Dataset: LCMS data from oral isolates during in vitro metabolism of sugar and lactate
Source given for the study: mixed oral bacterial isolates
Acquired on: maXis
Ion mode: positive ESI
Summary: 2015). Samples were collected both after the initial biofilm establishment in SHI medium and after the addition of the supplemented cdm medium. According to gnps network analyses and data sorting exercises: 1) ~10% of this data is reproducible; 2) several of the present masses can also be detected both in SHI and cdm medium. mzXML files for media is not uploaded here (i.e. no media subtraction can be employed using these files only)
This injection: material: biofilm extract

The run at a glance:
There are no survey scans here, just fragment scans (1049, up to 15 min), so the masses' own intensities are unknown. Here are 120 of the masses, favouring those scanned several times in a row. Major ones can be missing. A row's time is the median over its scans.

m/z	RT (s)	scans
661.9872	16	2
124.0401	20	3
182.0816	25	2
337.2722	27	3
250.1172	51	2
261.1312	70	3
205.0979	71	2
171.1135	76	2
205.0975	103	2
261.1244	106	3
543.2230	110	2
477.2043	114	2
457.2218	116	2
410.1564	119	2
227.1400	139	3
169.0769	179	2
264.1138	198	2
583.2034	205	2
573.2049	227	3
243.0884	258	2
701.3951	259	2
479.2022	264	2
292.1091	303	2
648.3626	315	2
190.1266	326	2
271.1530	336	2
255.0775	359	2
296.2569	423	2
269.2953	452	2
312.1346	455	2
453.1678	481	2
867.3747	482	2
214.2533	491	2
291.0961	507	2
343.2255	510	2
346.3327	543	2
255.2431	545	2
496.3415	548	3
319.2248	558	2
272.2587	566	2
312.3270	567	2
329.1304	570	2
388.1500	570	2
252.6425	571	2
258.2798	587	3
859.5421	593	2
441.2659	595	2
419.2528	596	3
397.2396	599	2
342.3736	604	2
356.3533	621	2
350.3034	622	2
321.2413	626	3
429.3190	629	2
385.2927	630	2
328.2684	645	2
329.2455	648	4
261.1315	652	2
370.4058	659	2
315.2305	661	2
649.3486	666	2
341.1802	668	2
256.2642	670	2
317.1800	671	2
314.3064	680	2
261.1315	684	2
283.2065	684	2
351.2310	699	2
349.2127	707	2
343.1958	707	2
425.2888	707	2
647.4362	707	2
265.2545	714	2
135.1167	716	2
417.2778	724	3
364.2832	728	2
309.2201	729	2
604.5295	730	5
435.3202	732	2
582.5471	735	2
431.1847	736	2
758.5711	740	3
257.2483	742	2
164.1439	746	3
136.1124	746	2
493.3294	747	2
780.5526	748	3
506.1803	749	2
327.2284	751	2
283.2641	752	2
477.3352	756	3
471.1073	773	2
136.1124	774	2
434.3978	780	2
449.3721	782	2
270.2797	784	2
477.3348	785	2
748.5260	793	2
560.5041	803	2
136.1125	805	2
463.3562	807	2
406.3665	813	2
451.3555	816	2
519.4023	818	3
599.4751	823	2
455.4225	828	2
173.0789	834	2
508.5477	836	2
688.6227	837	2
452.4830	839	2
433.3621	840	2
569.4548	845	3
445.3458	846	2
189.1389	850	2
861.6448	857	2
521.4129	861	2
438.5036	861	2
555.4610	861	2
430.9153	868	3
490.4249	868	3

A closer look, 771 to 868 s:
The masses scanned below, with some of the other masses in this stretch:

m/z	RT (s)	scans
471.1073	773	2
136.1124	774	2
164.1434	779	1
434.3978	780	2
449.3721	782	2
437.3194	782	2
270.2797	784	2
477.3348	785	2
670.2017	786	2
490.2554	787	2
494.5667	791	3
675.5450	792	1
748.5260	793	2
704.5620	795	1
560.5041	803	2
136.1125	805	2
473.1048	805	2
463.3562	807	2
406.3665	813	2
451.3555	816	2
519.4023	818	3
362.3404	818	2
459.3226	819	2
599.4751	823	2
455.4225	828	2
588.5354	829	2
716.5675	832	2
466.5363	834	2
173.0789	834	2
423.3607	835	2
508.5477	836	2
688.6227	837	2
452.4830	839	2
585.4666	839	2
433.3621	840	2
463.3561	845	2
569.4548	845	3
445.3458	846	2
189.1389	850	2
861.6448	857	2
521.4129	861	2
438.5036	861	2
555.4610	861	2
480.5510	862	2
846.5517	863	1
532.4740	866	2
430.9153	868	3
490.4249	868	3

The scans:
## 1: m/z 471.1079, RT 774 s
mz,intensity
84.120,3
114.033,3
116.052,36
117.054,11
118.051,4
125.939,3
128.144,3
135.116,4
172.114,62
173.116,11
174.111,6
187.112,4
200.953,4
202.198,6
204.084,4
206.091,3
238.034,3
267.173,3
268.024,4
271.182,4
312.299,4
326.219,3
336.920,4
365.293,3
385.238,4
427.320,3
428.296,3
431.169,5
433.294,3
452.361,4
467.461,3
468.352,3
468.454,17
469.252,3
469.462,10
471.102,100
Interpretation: Formula candidates: C19H23N2O10S+ 0.11.

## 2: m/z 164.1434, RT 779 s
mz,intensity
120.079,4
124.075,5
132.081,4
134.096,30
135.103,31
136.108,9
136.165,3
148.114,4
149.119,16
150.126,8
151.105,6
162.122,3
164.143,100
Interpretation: Ion C11H18N+, likely [M+H]+ of C11H17N; structure open. Class: Pyridines and derivatives.
Fragment ions: 120.079 C8H10N+ (loss of C3H8); 134.096 C9H12N+ (loss of C2H6); 148.114 C10H14N+ (loss of CH4); 150.126 C10H16N+ (loss of CH2); 164.143 C11H18N+ precursor

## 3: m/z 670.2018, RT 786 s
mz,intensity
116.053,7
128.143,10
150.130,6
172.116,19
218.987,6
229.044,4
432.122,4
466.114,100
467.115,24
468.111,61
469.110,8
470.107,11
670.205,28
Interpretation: Low-mass fragments fit 128.143 C8H18N+. Formula candidates: C26H40NO17S+ 0.12.

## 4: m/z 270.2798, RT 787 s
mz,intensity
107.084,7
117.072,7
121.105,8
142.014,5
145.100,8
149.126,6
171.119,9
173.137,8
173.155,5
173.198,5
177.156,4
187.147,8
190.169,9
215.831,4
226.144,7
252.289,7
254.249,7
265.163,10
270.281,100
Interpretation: Tentative composition C17H36NO+. This scan alone may not settle the call.

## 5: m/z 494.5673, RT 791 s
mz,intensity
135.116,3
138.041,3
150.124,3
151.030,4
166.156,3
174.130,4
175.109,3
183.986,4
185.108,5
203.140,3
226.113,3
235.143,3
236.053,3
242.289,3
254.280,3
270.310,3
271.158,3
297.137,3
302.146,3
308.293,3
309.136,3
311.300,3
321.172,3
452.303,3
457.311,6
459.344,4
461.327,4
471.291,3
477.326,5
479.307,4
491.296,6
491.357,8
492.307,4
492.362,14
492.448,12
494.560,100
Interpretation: Tentative composition C34H72N+. This scan alone may not settle the call.

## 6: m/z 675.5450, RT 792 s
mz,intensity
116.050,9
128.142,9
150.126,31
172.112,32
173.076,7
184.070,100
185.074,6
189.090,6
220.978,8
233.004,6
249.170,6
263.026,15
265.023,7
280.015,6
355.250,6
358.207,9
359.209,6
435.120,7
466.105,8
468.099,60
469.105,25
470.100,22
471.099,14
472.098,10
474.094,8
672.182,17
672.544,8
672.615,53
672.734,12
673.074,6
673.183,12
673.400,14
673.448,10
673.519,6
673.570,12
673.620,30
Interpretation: Tentative composition C37H76N2O6P+. Some main peaks are unassigned, so the spectrum may be mixed.

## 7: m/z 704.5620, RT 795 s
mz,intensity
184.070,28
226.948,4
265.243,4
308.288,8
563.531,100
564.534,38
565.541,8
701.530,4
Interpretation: Ion C39H79NO7P+, likely [M+H]+ of C39H78NO7P; structure open. Class: Glycerophospholipids.

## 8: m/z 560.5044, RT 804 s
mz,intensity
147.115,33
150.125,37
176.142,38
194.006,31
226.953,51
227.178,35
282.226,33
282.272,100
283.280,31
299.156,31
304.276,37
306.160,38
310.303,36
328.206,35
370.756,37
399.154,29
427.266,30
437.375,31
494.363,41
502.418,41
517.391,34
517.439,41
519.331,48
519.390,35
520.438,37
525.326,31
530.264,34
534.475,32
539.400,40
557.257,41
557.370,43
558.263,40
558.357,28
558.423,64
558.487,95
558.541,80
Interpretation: Composition C34H67NNaO3+; not identified further. This ion alone may not settle the call.

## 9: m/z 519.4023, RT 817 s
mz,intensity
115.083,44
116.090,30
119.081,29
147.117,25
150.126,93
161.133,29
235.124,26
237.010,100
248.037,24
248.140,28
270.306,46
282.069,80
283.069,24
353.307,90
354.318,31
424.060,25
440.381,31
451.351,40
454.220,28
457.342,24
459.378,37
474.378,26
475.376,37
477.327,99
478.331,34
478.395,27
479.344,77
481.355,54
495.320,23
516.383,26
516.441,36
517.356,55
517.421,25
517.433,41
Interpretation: Neutral losses: CH3NO to 474.378, C2H4O2 to 459.378.

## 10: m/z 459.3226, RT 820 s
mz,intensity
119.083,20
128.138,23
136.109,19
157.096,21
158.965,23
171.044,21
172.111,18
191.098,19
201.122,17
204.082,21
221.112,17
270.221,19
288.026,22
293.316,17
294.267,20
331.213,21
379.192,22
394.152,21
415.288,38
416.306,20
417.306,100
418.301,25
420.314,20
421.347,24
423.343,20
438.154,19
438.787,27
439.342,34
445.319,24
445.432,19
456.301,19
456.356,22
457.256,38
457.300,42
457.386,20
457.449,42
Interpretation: Neutral losses: HCl to 423.343, C2H2O to 417.306.

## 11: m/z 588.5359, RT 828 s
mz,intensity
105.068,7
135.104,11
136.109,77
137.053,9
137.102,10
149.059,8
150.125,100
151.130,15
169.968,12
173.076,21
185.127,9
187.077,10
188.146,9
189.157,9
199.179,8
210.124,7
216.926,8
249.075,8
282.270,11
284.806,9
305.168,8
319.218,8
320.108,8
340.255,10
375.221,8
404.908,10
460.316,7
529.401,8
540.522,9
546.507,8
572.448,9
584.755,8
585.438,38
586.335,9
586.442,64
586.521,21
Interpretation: Composition C36H71NNaO3+; not identified further. This ion alone may not settle the call.

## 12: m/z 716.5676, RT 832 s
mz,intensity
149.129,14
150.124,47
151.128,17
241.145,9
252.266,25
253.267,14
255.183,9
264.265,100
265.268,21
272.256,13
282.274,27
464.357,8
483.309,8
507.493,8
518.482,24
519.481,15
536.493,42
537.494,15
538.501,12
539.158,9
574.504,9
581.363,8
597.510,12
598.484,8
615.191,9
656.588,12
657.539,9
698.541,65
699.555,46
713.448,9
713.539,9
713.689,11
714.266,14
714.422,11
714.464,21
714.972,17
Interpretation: Tentative composition C40H78NO9+. Some main peaks are unassigned, so the spectrum may be mixed.

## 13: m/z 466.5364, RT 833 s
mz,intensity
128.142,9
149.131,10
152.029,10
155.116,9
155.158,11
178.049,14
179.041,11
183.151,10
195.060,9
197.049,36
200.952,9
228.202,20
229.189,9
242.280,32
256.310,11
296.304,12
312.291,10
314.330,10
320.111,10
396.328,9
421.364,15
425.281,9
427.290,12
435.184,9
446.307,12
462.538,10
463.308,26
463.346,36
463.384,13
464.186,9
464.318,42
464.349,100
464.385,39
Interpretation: Tentative composition C32H68N+. This scan alone may not settle the call.

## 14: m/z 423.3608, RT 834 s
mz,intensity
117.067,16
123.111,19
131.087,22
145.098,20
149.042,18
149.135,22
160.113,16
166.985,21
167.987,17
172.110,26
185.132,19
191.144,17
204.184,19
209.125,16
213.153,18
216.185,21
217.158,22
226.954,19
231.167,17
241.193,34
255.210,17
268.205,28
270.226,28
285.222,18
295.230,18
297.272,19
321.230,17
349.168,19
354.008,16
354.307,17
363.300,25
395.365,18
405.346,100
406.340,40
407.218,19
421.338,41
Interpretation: Neutral losses: H2O to 405.346, CO to 395.365.

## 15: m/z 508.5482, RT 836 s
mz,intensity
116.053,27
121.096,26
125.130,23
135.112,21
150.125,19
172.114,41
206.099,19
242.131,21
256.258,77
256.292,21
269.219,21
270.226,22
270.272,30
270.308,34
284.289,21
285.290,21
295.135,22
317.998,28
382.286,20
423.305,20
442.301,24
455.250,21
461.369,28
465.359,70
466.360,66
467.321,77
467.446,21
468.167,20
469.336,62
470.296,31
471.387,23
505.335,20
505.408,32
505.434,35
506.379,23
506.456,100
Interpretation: Tentative composition C34H70NO+. This scan alone may not settle the call.

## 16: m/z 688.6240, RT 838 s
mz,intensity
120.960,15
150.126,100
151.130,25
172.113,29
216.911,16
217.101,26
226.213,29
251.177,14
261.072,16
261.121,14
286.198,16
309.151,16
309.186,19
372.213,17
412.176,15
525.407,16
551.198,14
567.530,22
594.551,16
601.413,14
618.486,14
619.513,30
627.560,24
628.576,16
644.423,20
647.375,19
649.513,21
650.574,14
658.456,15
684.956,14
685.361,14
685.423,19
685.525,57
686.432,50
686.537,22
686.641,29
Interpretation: Tentative composition C42H83NNaO4+. This ion alone may not settle the call.

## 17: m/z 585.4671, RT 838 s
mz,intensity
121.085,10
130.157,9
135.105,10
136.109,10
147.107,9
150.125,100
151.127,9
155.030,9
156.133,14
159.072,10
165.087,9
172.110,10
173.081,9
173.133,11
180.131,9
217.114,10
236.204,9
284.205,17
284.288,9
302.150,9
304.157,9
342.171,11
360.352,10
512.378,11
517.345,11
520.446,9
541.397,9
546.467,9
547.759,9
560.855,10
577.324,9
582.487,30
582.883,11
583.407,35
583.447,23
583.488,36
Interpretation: Low-mass fragments fit 130.157 C8H20N+, 121.085 C5H13O3+.

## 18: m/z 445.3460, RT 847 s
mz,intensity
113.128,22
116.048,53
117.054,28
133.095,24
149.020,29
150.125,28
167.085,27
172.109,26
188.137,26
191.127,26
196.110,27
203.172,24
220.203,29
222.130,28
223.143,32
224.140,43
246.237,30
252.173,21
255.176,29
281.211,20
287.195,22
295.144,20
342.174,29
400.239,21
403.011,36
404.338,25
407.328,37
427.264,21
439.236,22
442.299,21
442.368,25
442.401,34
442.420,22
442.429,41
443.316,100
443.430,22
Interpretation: Low-mass fragments fit 133.095 C5H13N2O2+, 117.054 C5H9O3+.

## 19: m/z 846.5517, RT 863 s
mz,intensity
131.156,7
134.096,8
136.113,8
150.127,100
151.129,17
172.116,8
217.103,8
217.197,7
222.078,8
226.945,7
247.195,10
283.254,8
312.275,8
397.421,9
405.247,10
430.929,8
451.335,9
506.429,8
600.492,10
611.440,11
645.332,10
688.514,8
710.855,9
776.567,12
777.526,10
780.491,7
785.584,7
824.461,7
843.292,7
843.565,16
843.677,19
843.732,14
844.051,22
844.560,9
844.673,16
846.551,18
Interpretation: Low-mass fragments fit 136.113 C9H14N+, 131.156 C7H19N2+.

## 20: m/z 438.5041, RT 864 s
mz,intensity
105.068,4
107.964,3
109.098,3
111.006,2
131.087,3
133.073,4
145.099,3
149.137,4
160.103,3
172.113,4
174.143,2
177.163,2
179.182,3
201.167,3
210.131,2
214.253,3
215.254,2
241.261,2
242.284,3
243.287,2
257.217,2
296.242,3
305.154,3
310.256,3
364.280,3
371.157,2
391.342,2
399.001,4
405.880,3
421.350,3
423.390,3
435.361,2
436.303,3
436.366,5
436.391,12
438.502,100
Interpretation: Tentative composition C30H64N+. This scan alone may not settle the call.

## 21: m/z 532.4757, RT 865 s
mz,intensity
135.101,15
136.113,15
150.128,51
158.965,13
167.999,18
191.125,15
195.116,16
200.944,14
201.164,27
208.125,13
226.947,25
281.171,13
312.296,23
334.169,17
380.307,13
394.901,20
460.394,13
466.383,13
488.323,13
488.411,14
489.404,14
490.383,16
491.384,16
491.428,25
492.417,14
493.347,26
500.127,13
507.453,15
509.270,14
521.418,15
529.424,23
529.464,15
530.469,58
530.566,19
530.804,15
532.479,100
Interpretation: Low-mass fragments fit 136.113 C9H14N+, 135.101 C6H15O3+.

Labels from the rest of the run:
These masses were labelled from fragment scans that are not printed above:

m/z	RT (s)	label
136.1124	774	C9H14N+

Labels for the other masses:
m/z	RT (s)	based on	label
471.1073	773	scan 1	unknown
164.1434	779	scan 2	probably C11H17N [M+H]+
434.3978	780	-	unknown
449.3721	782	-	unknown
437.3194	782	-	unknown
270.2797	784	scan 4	tentatively C17H36NO+
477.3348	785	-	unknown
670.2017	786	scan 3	unknown
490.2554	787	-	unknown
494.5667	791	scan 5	tentatively C34H72N+
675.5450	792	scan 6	tentatively C37H76N2O6P+ (the spectrum may be mixed)
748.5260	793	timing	probably [M+2Na-H]+ of the molecule that gives 704.5620 (C39H78NO7P)
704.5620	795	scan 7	probably C39H78NO7P [M+H]+
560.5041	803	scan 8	probably C34H67NNaO3+
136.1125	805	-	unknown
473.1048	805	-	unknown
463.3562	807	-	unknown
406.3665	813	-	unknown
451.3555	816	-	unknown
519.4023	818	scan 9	unknown
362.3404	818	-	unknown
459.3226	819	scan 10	unknown
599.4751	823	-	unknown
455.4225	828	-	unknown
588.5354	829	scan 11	probably C36H71NNaO3+
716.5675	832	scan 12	tentatively C40H78NO9+ (the spectrum may be mixed)
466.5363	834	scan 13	tentatively C32H68N+
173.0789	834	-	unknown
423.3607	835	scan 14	unknown
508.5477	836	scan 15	tentatively C34H70NO+
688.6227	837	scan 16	tentatively C42H83NNaO4+
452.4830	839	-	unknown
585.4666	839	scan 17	unknown
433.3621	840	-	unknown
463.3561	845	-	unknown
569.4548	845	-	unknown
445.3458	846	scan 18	unknown
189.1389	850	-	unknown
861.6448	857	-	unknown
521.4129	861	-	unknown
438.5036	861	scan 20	tentatively C30H64N+
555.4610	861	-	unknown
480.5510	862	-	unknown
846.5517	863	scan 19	unknown
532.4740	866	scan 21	unknown
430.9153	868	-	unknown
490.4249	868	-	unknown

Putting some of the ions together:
- At 795 s, 2 masses probably come from one molecule, C39H78NO7P: 704.5620 [M+H]+ and 748.5260 [M+2Na-H]+.